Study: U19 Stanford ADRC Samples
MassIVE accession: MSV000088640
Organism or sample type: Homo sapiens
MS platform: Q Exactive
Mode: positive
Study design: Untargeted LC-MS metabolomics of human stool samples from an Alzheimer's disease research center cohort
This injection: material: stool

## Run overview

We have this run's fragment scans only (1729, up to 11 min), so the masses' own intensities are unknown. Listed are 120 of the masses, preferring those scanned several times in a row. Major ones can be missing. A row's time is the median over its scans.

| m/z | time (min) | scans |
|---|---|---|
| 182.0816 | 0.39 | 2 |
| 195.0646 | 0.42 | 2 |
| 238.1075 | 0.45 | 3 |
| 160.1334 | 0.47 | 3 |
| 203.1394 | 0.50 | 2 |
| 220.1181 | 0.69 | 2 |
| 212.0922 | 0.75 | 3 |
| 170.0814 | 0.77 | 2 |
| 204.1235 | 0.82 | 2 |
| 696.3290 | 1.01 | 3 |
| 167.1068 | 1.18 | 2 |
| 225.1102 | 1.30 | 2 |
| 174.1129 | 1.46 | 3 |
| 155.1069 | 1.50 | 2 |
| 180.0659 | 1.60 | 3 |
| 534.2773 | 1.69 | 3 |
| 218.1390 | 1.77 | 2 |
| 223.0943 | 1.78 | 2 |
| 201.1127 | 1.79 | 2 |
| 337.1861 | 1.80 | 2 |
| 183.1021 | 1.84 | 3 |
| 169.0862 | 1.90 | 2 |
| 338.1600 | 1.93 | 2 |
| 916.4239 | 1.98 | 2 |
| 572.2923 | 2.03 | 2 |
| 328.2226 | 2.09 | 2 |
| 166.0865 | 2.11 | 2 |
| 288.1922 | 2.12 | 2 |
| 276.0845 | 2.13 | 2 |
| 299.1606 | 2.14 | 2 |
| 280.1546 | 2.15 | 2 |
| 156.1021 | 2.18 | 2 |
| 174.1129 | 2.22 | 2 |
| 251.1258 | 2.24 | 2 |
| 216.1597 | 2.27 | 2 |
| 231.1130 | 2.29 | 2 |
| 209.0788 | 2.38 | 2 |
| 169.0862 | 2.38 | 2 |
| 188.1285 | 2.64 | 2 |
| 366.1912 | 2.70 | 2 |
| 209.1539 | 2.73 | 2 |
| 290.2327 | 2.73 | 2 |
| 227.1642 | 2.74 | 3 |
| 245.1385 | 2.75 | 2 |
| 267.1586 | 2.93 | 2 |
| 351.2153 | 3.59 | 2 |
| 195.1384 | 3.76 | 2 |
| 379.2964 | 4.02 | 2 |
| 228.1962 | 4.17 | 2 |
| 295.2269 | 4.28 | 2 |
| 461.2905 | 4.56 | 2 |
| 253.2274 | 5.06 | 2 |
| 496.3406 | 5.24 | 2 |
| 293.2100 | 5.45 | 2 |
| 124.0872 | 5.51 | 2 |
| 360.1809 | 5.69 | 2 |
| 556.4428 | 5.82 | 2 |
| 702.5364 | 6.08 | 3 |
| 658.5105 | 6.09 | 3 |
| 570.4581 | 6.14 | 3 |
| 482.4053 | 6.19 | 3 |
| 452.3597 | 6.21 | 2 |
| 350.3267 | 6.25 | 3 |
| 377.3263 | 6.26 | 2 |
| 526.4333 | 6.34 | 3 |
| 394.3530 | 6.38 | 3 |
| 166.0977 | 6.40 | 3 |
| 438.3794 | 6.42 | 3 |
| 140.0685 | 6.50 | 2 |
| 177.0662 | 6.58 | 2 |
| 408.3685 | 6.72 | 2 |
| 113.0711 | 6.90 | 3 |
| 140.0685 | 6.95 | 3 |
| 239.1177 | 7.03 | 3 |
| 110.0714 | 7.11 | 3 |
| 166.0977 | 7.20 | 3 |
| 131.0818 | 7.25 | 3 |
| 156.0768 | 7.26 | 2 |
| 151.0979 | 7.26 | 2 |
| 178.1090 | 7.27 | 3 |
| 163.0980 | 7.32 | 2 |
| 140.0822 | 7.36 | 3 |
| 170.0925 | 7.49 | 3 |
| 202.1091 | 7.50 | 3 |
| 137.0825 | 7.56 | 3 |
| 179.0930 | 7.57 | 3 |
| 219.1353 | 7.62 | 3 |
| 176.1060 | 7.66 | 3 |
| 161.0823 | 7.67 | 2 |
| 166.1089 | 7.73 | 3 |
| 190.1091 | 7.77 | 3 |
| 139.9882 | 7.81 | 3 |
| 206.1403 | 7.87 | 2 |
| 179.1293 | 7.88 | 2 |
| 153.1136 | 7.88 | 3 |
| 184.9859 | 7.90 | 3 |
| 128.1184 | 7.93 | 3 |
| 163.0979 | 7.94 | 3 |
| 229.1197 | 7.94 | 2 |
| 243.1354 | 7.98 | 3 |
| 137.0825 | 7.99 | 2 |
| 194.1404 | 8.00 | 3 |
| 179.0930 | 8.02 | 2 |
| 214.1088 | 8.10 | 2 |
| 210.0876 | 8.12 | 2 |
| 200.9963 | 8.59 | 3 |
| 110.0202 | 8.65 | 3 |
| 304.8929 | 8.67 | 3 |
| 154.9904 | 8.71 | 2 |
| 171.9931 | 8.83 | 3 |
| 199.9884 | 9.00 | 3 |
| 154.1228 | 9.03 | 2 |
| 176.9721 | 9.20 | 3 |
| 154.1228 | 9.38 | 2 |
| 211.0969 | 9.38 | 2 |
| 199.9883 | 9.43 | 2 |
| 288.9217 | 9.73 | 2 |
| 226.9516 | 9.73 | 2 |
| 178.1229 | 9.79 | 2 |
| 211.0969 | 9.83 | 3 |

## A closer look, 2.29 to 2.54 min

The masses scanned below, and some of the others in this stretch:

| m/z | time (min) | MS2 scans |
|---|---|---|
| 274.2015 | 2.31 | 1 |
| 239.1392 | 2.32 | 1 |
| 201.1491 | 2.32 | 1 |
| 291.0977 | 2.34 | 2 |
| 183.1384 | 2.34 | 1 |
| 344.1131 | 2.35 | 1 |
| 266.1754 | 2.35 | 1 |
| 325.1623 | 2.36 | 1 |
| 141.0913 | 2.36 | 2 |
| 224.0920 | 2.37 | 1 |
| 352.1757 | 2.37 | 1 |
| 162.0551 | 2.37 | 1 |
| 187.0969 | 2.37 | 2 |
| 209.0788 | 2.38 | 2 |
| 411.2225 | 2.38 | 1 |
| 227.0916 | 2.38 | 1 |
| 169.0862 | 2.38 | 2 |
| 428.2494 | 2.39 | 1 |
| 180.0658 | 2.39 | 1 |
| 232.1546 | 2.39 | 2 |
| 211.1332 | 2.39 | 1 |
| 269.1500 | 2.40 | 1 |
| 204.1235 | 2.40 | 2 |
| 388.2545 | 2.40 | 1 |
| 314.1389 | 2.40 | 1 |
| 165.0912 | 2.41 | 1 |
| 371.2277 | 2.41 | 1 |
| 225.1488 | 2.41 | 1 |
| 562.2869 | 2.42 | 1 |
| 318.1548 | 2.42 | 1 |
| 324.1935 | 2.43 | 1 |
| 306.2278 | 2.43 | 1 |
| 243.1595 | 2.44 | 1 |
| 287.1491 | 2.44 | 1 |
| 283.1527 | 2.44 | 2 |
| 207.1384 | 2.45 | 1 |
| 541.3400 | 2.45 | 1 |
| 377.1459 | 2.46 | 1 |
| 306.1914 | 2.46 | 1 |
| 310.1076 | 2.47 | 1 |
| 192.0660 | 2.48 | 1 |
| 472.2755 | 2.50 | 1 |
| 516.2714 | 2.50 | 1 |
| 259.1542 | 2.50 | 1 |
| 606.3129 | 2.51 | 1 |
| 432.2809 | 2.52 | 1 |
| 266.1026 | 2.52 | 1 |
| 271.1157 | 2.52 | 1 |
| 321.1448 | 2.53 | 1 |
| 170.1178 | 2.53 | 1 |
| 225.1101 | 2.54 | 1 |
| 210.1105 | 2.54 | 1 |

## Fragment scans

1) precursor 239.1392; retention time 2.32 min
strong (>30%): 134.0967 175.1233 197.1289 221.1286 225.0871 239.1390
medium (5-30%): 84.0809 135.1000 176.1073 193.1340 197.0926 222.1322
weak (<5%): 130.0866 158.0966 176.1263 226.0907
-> Ion formula C12H19N2O3+; adduct and structure open. Class: Carboxylic acids and derivatives.
Assigned peaks: 84.0809 = C5H10N+ | 130.0866 = C6H12NO2+ | 134.0967 = C9H12N+ | 175.1233 = C11H15N2+ loss of CH2O2 + H2O | 176.1073 = C11H14NO+ loss of CH5NO2 | 193.1340 = C11H17N2O+ loss of CH2O2 | 197.0926 = C9H13N2O3+ loss of C3H6 | 197.1289 = C10H17N2O2+ loss of C2H2O | 221.1286 = C12H17N2O2+ loss of H2O | 239.1390 = precursor

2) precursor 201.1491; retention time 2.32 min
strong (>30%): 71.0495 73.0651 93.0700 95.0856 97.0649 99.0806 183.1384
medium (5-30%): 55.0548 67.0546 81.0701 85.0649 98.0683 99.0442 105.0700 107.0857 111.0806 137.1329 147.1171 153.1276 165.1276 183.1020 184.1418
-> Ion formula C11H21O3+; adduct and structure open.
Assigned peaks: 55.0548 = C4H7+ | 67.0546 = C5H7+ | 71.0495 = C4H7O+ | 73.0651 = C4H9O+ | 81.0701 = C6H9+ | 85.0649 = C5H9O+ | 93.0700 = C7H9+ | 95.0856 = C7H11+ | 97.0649 = C6H9O+ | 99.0442 = C5H7O2+ | 99.0806 = C6H11O+ | 105.0700 = C8H9+ | 107.0857 = C8H11+ | 111.0806 = C7H11O+ loss of C4H10O2 | 137.1329 = C10H17+ loss of CH2O2 + H2O | 147.1171 = C11H15+ loss of 3 H2O | 153.1276 = C10H17O+ loss of CH4O2 | 165.1276 = C11H17O+ loss of 2 H2O | 183.1384 = C11H19O2+ loss of H2O

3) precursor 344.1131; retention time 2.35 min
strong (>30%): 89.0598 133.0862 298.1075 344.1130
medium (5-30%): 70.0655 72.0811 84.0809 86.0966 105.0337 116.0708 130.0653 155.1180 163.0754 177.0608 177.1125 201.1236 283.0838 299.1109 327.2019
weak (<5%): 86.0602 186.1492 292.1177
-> Ion formula probably C18H18NO6+.
Assigned peaks: 70.0655 = C4H8N+ | 72.0811 = C4H10N+ | 84.0809 = C5H10N+ | 86.0602 = C4H8NO+ | 89.0598 = C4H9O2+ | 105.0337 = C7H5O+ | 116.0708 = C5H10NO2+ | 130.0653 = C9H8N+ | 163.0754 = C10H11O2+ | 283.0838 = C16H13NO4+• | 298.1075 = C17H16NO4+ loss of CH2O2 | 344.1130 = precursor

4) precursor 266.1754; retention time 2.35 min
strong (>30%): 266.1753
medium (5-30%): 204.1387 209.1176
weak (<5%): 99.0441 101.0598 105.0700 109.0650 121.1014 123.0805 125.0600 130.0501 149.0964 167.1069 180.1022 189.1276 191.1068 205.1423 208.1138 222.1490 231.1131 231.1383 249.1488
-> Ion formula C15H24NO3+; adduct and structure open.
Assigned peaks: 99.0441 = C5H7O2+ | 101.0598 = C5H9O2+ | 105.0700 = C8H9+ | 109.0650 = C7H9O+ | 121.1014 = C9H13+ | 123.0805 = C8H11O+ | 125.0600 = C7H9O2+ | 130.0501 = C5H8NO3+ | 149.0964 = C10H13O+ | 167.1069 = C10H15O2+ loss of C5H9NO | 180.1022 = C10H14NO2+ loss of C5H10O | 189.1276 = C13H17O+ loss of C2H7NO2 | 191.1068 = C12H15O2+ loss of C3H9NO | 204.1387 = C13H18NO+ loss of C2H6O2 | 209.1176 = C12H17O3+ loss of C3H7N | 222.1490 = C13H20NO2+ loss of C2H4O | 231.1383 = C15H19O2+ loss of H2O + NH3 | 249.1488 = C15H21O3+ loss of NH3 | 266.1753 = precursor

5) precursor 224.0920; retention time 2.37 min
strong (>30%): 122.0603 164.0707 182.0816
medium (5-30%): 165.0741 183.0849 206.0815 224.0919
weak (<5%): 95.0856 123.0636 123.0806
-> Ion formula C11H14NO4+; adduct and structure open. Class: Phenylpropanoic acids.
Assigned peaks: 95.0856 = C7H11+ | 122.0603 = C7H8NO+ | 164.0707 = C9H10NO2+ loss of C2H4O2 | 182.0816 = C9H12NO3+ loss of C2H2O | 206.0815 = C11H12NO3+ loss of H2O | 224.0919 = precursor

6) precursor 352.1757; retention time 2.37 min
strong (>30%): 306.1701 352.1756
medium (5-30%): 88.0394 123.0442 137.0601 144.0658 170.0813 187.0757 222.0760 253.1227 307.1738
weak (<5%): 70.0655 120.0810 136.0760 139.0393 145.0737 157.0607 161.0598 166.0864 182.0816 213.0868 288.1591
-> Ion C18H26NO6+, likely [M+H]+ of C18H25NO6; structure open.
Assigned peaks: 70.0655 = C4H8N+ | 88.0394 = C3H6NO2+ | 120.0810 = C8H10N+ | 123.0442 = C7H7O2+ | 136.0760 = C8H10NO+ | 137.0601 = C8H9O2+ | 139.0393 = C7H7O3+ | 144.0658 = C6H10NO3+ | 161.0598 = C10H9O2+ | 166.0864 = C9H12NO2+ | 170.0813 = C8H12NO3+ | 182.0816 = C9H12NO3+ | 187.0757 = C12H11O2+ | 222.0760 = C11H12NO4+ | 253.1227 = C17H17O2+ | 288.1591 = C17H22NO3+ loss of CH2O2 + H2O | 306.1701 = C17H24NO4+ loss of CH2O2 | 352.1756 = precursor

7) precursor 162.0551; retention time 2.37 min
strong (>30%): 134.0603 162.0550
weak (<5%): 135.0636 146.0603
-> Ion C9H8NO2+, likely [M+H]+ of C9H7NO2; structure open.
Assigned peaks: 134.0603 = C8H8NO+ loss of CO | 162.0550 = precursor
Structure candidates for C9H7NO2 [M+H]+, most likely first: 4-methylidene-1,5-dihydroindole-2,3-dione, C=C1CC=CC2=C1C(=O)C(=O)N2 26% | 7-Methylisatin, Cc1cccc2c1NC(=O)C2=O 7% | 3-Aminocoumarin, Nc1cc2ccccc2oc1=O 4% | 4-hydroxy-1H-indole-3-carbaldehyde, O=Cc1c[nH]c2cccc(O)c12 4% | not listed 59%

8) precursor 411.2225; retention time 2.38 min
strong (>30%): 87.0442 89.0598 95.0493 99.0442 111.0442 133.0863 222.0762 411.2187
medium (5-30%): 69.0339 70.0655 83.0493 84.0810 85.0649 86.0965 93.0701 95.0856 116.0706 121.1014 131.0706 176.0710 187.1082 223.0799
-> Small ions: 133.0863 C6H13O3+, 131.0706 C6H11O3+, 121.1014 C9H13+, 116.0706 C5H10NO2+, 111.0442 C6H7O2+, 99.0442 C5H7O2+, 95.0856 C7H11+, 95.0493 C6H7O+, 93.0701 C7H9+, 89.0598 C4H9O2+, 87.0442 C4H7O2+, 86.0965 C5H12N+, 85.0649 C5H9O+, 84.0810 C5H10N+, 83.0493 C5H7O+, 70.0655 C4H8N+, 69.0339 C4H5O+. Commonly read as 133.0863 (polyethylene glycol unit), 89.0598 (polyethylene glycol unit), 70.0655 (proline immonium), though other structures fit.

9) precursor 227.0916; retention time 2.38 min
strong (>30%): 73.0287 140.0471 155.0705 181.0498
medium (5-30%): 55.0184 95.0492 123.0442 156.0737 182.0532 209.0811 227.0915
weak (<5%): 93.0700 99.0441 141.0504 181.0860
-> Ion C11H15O5+, likely [M+H]+ of C11H14O5; structure open. Class: Organooxygen compounds.
Assigned peaks: 55.0184 = C3H3O+ | 73.0287 = C3H5O2+ | 95.0492 = C6H7O+ | 99.0441 = C5H7O2+ | 123.0442 = C7H7O2+ | 140.0471 = C7H8O3+• | 155.0705 = C8H11O3+ loss of C3H4O2 | 181.0498 = C9H9O4+ loss of C2H6O | 181.0860 = C10H13O3+ loss of CH2O2 | 209.0811 = C11H13O4+ loss of H2O | 227.0915 = precursor
Structure candidates for C11H14O5 [M+H]+, most likely first: COc1cc(C(=O)CCO)cc(OC)c1O 44% | COc1cc(C(=O)CCO)cc(CO)c1O 3% | not listed 53%

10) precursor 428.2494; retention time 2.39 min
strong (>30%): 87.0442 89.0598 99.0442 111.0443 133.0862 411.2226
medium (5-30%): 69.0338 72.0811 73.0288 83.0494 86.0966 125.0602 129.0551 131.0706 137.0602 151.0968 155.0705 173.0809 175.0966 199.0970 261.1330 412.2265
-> Ion formula C18H38NO10+; adduct and structure open.
Assigned peaks: 69.0338 = C4H5O+ | 73.0288 = C3H5O2+ | 83.0494 = C5H7O+ | 87.0442 = C4H7O2+ | 89.0598 = C4H9O2+ | 99.0442 = C5H7O2+ | 111.0443 = C6H7O2+ | 125.0602 = C7H9O2+ | 129.0551 = C6H9O3+ | 131.0706 = C6H11O3+ | 133.0862 = C6H13O3+ | 137.0602 = C8H9O2+ | 151.0968 = C6H15O4+ | 155.0705 = C8H11O3+ | 173.0809 = C8H13O4+ | 175.0966 = C8H15O4+ | 199.0970 = C10H15O4+ | 411.2226 = C18H35O10+ loss of NH3

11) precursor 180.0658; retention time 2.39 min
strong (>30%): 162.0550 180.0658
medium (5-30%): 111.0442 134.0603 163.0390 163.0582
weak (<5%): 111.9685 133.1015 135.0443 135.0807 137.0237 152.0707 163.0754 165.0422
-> Ion C9H10NO3+, likely [M+H]+ of C9H9NO3; structure open.
Assigned peaks: 111.0442 = C6H7O2+ loss of C3H3NO | 134.0603 = C8H8NO+ loss of CH2O2 | 135.0443 = C8H7O2+ loss of CH3NO | 137.0237 = C7H5O3+ loss of C2H5N | 152.0707 = C8H10NO2+ loss of CO | 162.0550 = C9H8NO2+ loss of H2O | 163.0390 = C9H7O3+ loss of NH3 | 180.0658 = precursor

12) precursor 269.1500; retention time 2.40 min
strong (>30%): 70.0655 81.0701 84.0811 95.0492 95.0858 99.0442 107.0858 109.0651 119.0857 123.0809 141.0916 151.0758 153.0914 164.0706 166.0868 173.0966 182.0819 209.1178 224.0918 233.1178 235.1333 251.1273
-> Ion C13H21N2O4+, likely [M+H]+ of C13H20N2O4; structure open.
Assigned peaks: 70.0655 = C4H8N+ | 81.0701 = C6H9+ | 84.0811 = C5H10N+ | 95.0492 = C6H7O+ | 95.0858 = C7H11+ | 99.0442 = C5H7O2+ | 107.0858 = C8H11+ | 109.0651 = C7H9O+ | 119.0857 = C9H11+ | 123.0809 = C8H11O+ | 141.0916 = C8H13O2+ | 151.0758 = C9H11O2+ | 153.0914 = C9H13O2+ | 164.0706 = C9H10NO2+ | 166.0868 = C9H12NO2+ | 173.0966 = C12H13O+ | 182.0819 = C9H12NO3+ loss of C4H9NO | 209.1178 = C12H17O3+ loss of CH4N2O | 224.0918 = C11H14NO4+ loss of C2H7N

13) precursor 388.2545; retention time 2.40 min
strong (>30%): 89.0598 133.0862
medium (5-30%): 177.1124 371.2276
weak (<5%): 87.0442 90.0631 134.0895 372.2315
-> Best structure, with high confidence: Octaethylene glycol, OCCOCCOCCOCCOCCOCCOCCOCCO (C16H34O9, [M+NH4]+). Class: Organooxygen compounds.
Assigned peaks: 89.0598 = C4H9O2+ (*CCOCCO) | 133.0862 = C6H13O3+ (*CCOCCOCCO) | 177.1124 = C8H17O4+ (*CCOCCOCCOCCO) | 371.2276 = C16H35O9+ loss of NH3
Structure candidates for C16H34O9 [M+NH4]+, most likely first: Octaethylene glycol, OCCOCCOCCOCCOCCOCCOCCOCCO 90% | not listed 10%

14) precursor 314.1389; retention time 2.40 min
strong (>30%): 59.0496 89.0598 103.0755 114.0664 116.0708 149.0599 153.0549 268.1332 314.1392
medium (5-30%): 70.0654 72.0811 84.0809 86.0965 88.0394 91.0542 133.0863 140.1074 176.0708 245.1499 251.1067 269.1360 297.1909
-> Ion formula C18H20NO4+; adduct and structure open.
Assigned peaks: 59.0496 = C3H7O+ | 70.0654 = C4H8N+ | 72.0811 = C4H10N+ | 84.0809 = C5H10N+ | 86.0965 = C5H12N+ | 88.0394 = C3H6NO2+ | 91.0542 = C7H7+ | 103.0755 = C5H11O2+ | 116.0708 = C5H10NO2+ | 140.1074 = C8H14NO+ | 149.0599 = C9H9O2+ | 153.0549 = C8H9O3+ | 176.0708 = C10H10NO2+ | 251.1067 = C17H15O2+ loss of CH5NO2 | 268.1332 = C17H18NO2+ loss of CH2O2 | 314.1392 = precursor

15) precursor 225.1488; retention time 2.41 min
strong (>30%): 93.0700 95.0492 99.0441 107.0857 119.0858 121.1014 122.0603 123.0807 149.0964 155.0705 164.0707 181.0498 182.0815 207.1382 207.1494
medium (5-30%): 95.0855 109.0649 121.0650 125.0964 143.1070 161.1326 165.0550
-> Ion C13H21O3+, likely [M+H]+ of C13H20O3; structure open.
Assigned peaks: 93.0700 = C7H9+ | 95.0492 = C6H7O+ | 95.0855 = C7H11+ | 99.0441 = C5H7O2+ | 107.0857 = C8H11+ | 109.0649 = C7H9O+ | 119.0858 = C9H11+ | 121.0650 = C8H9O+ | 121.1014 = C9H13+ | 123.0807 = C8H11O+ | 125.0964 = C8H13O+ | 143.1070 = C8H15O2+ loss of C5H6O | 149.0964 = C10H13O+ loss of C3H8O2 | 155.0705 = C8H11O3+ loss of C5H10 | 161.1326 = C12H17+ loss of CH2O2 + H2O | 207.1382 = C13H19O2+ loss of H2O

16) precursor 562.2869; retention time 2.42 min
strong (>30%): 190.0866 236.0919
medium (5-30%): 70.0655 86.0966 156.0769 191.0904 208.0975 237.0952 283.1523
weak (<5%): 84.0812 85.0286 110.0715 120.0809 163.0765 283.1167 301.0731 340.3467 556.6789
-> Small ions: 156.0769 C6H10N3O2+, 86.0966 C5H12N+, 70.0655 C4H8N+.

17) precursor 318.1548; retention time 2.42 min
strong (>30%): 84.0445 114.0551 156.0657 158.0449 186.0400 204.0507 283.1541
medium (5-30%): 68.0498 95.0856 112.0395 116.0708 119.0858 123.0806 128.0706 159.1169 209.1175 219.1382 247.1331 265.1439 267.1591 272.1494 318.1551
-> Ion formula probably C14H24NO7+.
Assigned peaks: 68.0498 = C4H6N+ | 84.0445 = C4H6NO+ | 95.0856 = C7H11+ | 112.0395 = C5H6NO2+ | 114.0551 = C5H8NO2+ | 116.0708 = C5H10NO2+ | 119.0858 = C9H11+ | 123.0806 = C8H11O+ | 128.0706 = C6H10NO2+ | 156.0657 = C7H10NO3+ | 158.0449 = C6H8NO4+ | 159.1169 = C12H15+ | 186.0400 = C7H8NO5+ | 204.0507 = C7H10NO6+ | 209.1175 = C12H17O3+ | 272.1494 = C13H22NO5+ loss of CH2O2 | 318.1551 = precursor

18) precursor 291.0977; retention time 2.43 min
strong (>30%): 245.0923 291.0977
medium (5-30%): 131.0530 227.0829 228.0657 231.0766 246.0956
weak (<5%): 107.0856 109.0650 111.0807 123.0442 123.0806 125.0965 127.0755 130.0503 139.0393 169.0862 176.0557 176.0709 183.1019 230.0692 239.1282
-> Ion C14H15N2O5+, likely [M+H]+ of C14H14N2O5; structure open.
Assigned peaks: 107.0856 = C8H11+ | 109.0650 = C7H9O+ | 123.0806 = C8H11O+ | 130.0503 = C5H8NO3+ | 176.0709 = C10H10NO2+ | 227.0829 = C13H11N2O2+ loss of CH2O2 + H2O | 228.0657 = C13H10NO3+ loss of CH5NO2 | 231.0766 = C12H11N2O3+ loss of C2H4O2 | 245.0923 = C13H13N2O3+ loss of CH2O2 | 291.0977 = precursor

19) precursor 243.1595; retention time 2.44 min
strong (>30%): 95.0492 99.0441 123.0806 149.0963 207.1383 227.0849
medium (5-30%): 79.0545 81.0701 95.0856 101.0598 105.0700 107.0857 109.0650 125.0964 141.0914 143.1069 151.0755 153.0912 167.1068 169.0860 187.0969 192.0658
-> Ion C13H23O4+, likely [M+H]+ of C13H22O4; structure open.
Assigned peaks: 79.0545 = C6H7+ | 81.0701 = C6H9+ | 95.0492 = C6H7O+ | 95.0856 = C7H11+ | 99.0441 = C5H7O2+ | 101.0598 = C5H9O2+ | 105.0700 = C8H9+ | 107.0857 = C8H11+ | 109.0650 = C7H9O+ | 123.0806 = C8H11O+ | 125.0964 = C8H13O+ | 141.0914 = C8H13O2+ | 143.1069 = C8H15O2+ | 149.0963 = C10H13O+ | 153.0912 = C9H13O2+ loss of C4H10O2 | 167.1068 = C10H15O2+ loss of C3H8O2 | 169.0860 = C9H13O3+ loss of C4H10O | 187.0969 = C9H15O4+ loss of C4H8 | 207.1383 = C13H19O2+ loss of 2 H2O

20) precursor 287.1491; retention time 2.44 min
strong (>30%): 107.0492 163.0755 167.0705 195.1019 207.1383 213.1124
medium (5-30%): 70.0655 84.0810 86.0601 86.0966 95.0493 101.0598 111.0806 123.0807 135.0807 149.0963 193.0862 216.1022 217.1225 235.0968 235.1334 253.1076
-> Small ions: 149.0963 C10H13O+, 135.0807 C9H11O+, 123.0807 C8H11O+, 111.0806 C7H11O+, 107.0492 C7H7O+, 101.0598 C5H9O2+, 95.0493 C6H7O+, 86.0966 C5H12N+, 86.0601 C4H8NO+, 84.0810 C5H10N+, 70.0655 C4H8N+. Commonly read as 86.0966 (leucine or isoleucine immonium), 84.0810 (lysine or pipecolate immonium), 70.0655 (proline immonium), though other structures fit.

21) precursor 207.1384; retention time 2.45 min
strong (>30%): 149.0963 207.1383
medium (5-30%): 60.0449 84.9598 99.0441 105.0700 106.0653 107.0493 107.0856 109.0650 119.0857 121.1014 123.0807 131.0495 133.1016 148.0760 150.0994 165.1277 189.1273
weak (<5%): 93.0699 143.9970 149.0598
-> Appears at about the same time as scan 15, and together they fit one molecule, C13H20O3, as [M+H]+ there and [M+H-H2O]+ here. So this ion is probably C13H19O2+.
Assigned peaks: 93.0699 = C7H9+ | 99.0441 = C5H7O2+ | 105.0700 = C8H9+ | 107.0493 = C7H7O+ | 107.0856 = C8H11+ | 109.0650 = C7H9O+ loss of C6H10O | 119.0857 = C9H11+ loss of C4H8O2 | 121.1014 = C9H13+ loss of C4H6O2 | 123.0807 = C8H11O+ loss of C5H8O | 133.1016 = C10H13+ loss of C3H6O2 | 149.0598 = C9H9O2+ loss of C4H10 | 149.0963 = C10H13O+ loss of C3H6O | 165.1277 = C11H17O+ loss of C2H2O | 189.1273 = C13H17O+ loss of H2O | 207.1383 = precursor

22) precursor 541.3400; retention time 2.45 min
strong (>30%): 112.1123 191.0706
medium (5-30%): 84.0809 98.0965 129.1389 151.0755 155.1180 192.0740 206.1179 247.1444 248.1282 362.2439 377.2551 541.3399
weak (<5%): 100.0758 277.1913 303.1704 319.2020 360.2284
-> Ion C30H45N4O5+, likely [M+H]+ of C30H44N4O5; structure open.
Assigned peaks: 84.0809 = C5H10N+ | 98.0965 = C6H12N+ | 112.1123 = C7H14N+ | 129.1389 = C7H17N2+ | 151.0755 = C9H11O2+ | 155.1180 = C8H15N2O+ | 191.0706 = C11H11O3+ | 206.1179 = C12H16NO2+ | 247.1444 = C14H19N2O2+ | 248.1282 = C14H18NO3+ | 303.1704 = C17H23N2O3+ | 319.2020 = C18H27N2O3+ | 362.2439 = C20H32N3O3+ | 377.2551 = C20H33N4O3+ | 541.3399 = precursor

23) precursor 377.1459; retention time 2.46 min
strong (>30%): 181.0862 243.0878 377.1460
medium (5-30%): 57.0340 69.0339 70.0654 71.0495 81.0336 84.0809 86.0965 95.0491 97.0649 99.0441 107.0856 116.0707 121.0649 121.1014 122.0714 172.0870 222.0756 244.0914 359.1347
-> [M+H]+ of C17H20N4O6; best candidate, uncertain: Riboflavin, Cc1cc2nc3c(=O)[nH]c(=O)nc-3n(CC(O)C(O)C(O)CO)c2cc1C. Class: Pteridines and derivatives.
Assigned peaks: 57.0340 = C3H5O+ | 69.0339 = C4H5O+ | 70.0654 = C4H8N+ | 71.0495 = C4H7O+ | 81.0336 = C5H5O+ | 84.0809 = C5H10N+ | 86.0965 = C5H12N+ | 95.0491 = C6H7O+ | 97.0649 = C6H9O+ | 99.0441 = C5H7O2+ | 107.0856 = C8H11+ | 116.0707 = C5H10NO2+ | 121.0649 = C8H9O+ | 121.1014 = C9H13+ | 122.0714 = C6H8N3+ | 172.0870 = C10H10N3+ | 181.0862 = C10H13O3+ | 222.0756 = C11H12NO4+ | 243.0878 = C12H11N4O2+ | 359.1347 = C17H19N4O5+ loss of H2O | 377.1460 = precursor
Structure candidates for C17H20N4O6 [M+H]+, most likely first: Riboflavin, Cc1cc2nc3c(=O)[nH]c(=O)nc-3n(CC(O)C(O)C(O)CO)c2cc1C 63% | Cc1cc2nc(-c3nnco3)c(=O)n(CC(O)C(O)C(O)CO)c2cc1C 9% | Cc1cc2nc3[nH]c(=O)n(CC(O)C(O)C(O)CO)c(=O)c3nc2cc1C 8% | Cc1cccc2c1nc1c(=O)n(C)c(=O)nc-1n2CC(O)C(O)C(O)CO 5% | not listed 15%

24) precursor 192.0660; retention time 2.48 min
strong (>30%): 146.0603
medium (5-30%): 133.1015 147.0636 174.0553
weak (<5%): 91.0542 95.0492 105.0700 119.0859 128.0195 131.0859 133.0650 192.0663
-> [M+H]+ of C10H9NO3; best candidate, uncertain: 5-hydroxyindole-3-acetic acid, O=C(O)Cc1c[nH]c2ccc(O)cc12. Class: Indoles and derivatives.
Assigned peaks: 105.0700 = C8H9+ loss of C2HNO3 | 133.0650 = C9H9O+ loss of CHNO2 | 146.0603 = C9H8NO+ loss of CH2O2 | 174.0553 = C10H8NO2+ loss of H2O | 192.0663 = precursor
Structure candidates for C10H9NO3 [M+H]+, most likely first: 5-hydroxyindole-3-acetic acid, O=C(O)Cc1c[nH]c2ccc(O)cc12 54% | (2-oxo-2,3-dihydro-1H-indol-3-yl)acetic acid, O=C(O)CC1C(O)=Nc2ccccc21 7% | not listed 39%

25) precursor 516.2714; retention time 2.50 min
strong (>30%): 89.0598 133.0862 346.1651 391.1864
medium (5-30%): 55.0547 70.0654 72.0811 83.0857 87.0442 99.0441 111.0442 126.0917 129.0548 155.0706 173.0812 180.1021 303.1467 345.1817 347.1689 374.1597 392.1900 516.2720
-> Candidate ion formulas, none certain: C27H38N3O7+, score 0.68. The first would be C27H37N3O7 as [M+H]+. Assuming C27H38N3O7+: fragments: 391.1864 C20H27N2O6+, 374.1597 C20H24NO6+, 346.1651 C19H24NO5+, 345.1817 C19H25N2O4+, 180.1021 C10H14NO2+, 173.0812 C8H13O4+, 155.0706 C8H11O3+, 129.0548 C6H9O3+, 126.0917 C7H12NO+, 111.0442 C6H7O2+, 99.0441 C5H7O2+, 87.0442 C4H7O2+, 83.0857 C6H11+, 72.0811 C4H10N+, 70.0654 C4H8N+, 55.0547 C4H7+.

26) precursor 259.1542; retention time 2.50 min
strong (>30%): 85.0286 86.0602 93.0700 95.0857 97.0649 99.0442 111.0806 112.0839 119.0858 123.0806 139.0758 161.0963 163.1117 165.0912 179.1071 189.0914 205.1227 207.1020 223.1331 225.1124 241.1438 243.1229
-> Ion C13H23O5+, likely [M+H]+ of C13H22O5; structure open.
Assigned peaks: 85.0286 = C4H5O2+ | 93.0700 = C7H9+ | 95.0857 = C7H11+ | 97.0649 = C6H9O+ | 99.0442 = C5H7O2+ | 111.0806 = C7H11O+ | 119.0858 = C9H11+ | 123.0806 = C8H11O+ | 139.0758 = C8H11O2+ | 161.0963 = C11H13O+ | 163.1117 = C11H15O+ | 165.0912 = C10H13O2+ | 179.1071 = C11H15O2+ | 189.0914 = C12H13O2+ | 205.1227 = C13H17O2+ loss of 3 H2O | 207.1020 = C12H15O3+ | 223.1331 = C13H19O3+ loss of 2 H2O | 225.1124 = C12H17O4+ | 241.1438 = C13H21O4+ loss of H2O | 243.1229 = C12H19O5+ loss of CH4

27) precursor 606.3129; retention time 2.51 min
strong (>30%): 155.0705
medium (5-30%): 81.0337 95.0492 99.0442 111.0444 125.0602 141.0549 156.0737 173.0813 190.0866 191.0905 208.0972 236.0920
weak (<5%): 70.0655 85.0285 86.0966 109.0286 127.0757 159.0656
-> Ion formula probably C28H48NO13+.
Assigned peaks: 81.0337 = C5H5O+ | 95.0492 = C6H7O+ | 99.0442 = C5H7O2+ | 111.0444 = C6H7O2+ | 125.0602 = C7H9O2+ | 127.0757 = C7H11O2+ | 141.0549 = C7H9O3+ | 155.0705 = C8H11O3+ | 173.0813 = C8H13O4+ | 190.0866 = C11H12NO2+ | 208.0972 = C11H14NO3+ | 236.0920 = C12H14NO4+

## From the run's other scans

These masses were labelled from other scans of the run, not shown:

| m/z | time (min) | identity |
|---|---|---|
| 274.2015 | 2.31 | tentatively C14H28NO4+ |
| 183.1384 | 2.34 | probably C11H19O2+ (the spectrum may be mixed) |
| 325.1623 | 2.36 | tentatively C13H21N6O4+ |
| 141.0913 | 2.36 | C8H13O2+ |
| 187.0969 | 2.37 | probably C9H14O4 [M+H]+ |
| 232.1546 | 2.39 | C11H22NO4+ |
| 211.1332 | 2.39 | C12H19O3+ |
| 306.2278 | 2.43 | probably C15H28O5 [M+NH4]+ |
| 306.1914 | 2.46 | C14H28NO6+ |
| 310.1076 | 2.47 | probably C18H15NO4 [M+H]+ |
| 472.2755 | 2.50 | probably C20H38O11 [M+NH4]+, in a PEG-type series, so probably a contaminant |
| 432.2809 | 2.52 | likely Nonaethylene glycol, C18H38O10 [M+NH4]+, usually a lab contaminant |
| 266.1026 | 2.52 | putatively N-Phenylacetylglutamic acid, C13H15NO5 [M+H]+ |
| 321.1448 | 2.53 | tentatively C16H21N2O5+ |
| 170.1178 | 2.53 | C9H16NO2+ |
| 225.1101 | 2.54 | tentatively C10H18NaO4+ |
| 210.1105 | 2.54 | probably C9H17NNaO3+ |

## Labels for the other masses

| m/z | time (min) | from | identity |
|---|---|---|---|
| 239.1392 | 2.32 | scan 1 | C12H19N2O3+ |
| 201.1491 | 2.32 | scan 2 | C11H21O3+ |
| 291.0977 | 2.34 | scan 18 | probably C14H14N2O5 [M+H]+ |
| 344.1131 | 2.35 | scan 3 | tentatively C18H18NO6+ |
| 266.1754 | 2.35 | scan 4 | C15H24NO3+ |
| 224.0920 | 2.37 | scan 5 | C11H14NO4+ |
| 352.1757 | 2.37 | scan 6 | probably C18H25NO6 [M+H]+ |
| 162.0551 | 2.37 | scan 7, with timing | probably [M+H-H2O]+ of the molecule that gives 180.0658 (C9H9NO3) |
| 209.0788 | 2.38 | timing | probably [M+Na]+ of the molecule that gives 187.0969 (C9H14O4) |
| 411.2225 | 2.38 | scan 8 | no label |
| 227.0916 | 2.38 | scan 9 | probably C11H14O5 [M+H]+ |
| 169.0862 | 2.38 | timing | probably [M+H-H2O]+ of the molecule that gives 187.0969 (C9H14O4) |
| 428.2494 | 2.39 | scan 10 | C18H38NO10+, in a PEG-type series, so probably a contaminant |
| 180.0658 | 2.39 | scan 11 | probably C9H9NO3 [M+H]+ |
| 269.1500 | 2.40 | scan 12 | probably C13H20N2O4 [M+H]+ |
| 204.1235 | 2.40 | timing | probably [M+NH4]+ of the molecule that gives 187.0969 (C9H14O4) |
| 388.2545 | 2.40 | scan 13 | Octaethylene glycol, C16H34O9 [M+NH4]+, usually a lab contaminant |
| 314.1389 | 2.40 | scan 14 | C18H20NO4+ |
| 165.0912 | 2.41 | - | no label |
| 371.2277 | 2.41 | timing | probably [M+H]+ of the molecule that gives 388.2545 (Octaethylene glycol), usually a lab contaminant |
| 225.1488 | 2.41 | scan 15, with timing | probably [M+H-H2O]+ of the molecule that gives 243.1595 (C13H22O4) |
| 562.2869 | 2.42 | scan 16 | no label |
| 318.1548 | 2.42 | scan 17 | tentatively C14H24NO7+ |
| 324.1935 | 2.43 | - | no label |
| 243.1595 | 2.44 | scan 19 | probably C13H22O4 [M+H]+ |
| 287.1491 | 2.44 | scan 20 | no label |
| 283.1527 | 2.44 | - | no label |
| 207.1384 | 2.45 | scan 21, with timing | probably [M+H-2H2O]+ of the molecule that gives 243.1595 (C13H22O4) |
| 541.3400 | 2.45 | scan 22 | probably C30H44N4O5 [M+H]+ |
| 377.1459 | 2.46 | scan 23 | tentatively Riboflavin, C17H20N4O6 [M+H]+ |
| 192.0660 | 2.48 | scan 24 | tentatively 5-hydroxyindole-3-acetic acid, C10H9NO3 [M+H]+ |
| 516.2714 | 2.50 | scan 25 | no label |
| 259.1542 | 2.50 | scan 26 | probably C13H22O5 [M+H]+ |
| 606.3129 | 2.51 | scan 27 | tentatively C28H48NO13+ |
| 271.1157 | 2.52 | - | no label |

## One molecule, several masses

- At 2.37 min, 4 masses probably come from one molecule, C9H14O4: 187.0969 [M+H]+, 209.0788 [M+Na]+, 204.1235 [M+NH4]+ and 169.0862 [M+H-H2O]+.
- At 2.39 min, 2 masses probably come from one molecule, C9H9NO3: 180.0658 [M+H]+ and 162.0551 [M+H-H2O]+.
- At 2.40 min, 2 masses probably come from one molecule, Octaethylene glycol (C16H34O9), usually a lab contaminant: 388.2545 [M+NH4]+ and 371.2277 [M+H]+.
- At 2.44 min, 3 masses probably come from one molecule, C13H22O4: 243.1595 [M+H]+, 225.1488 [M+H-H2O]+ and 207.1384 [M+H-2H2O]+.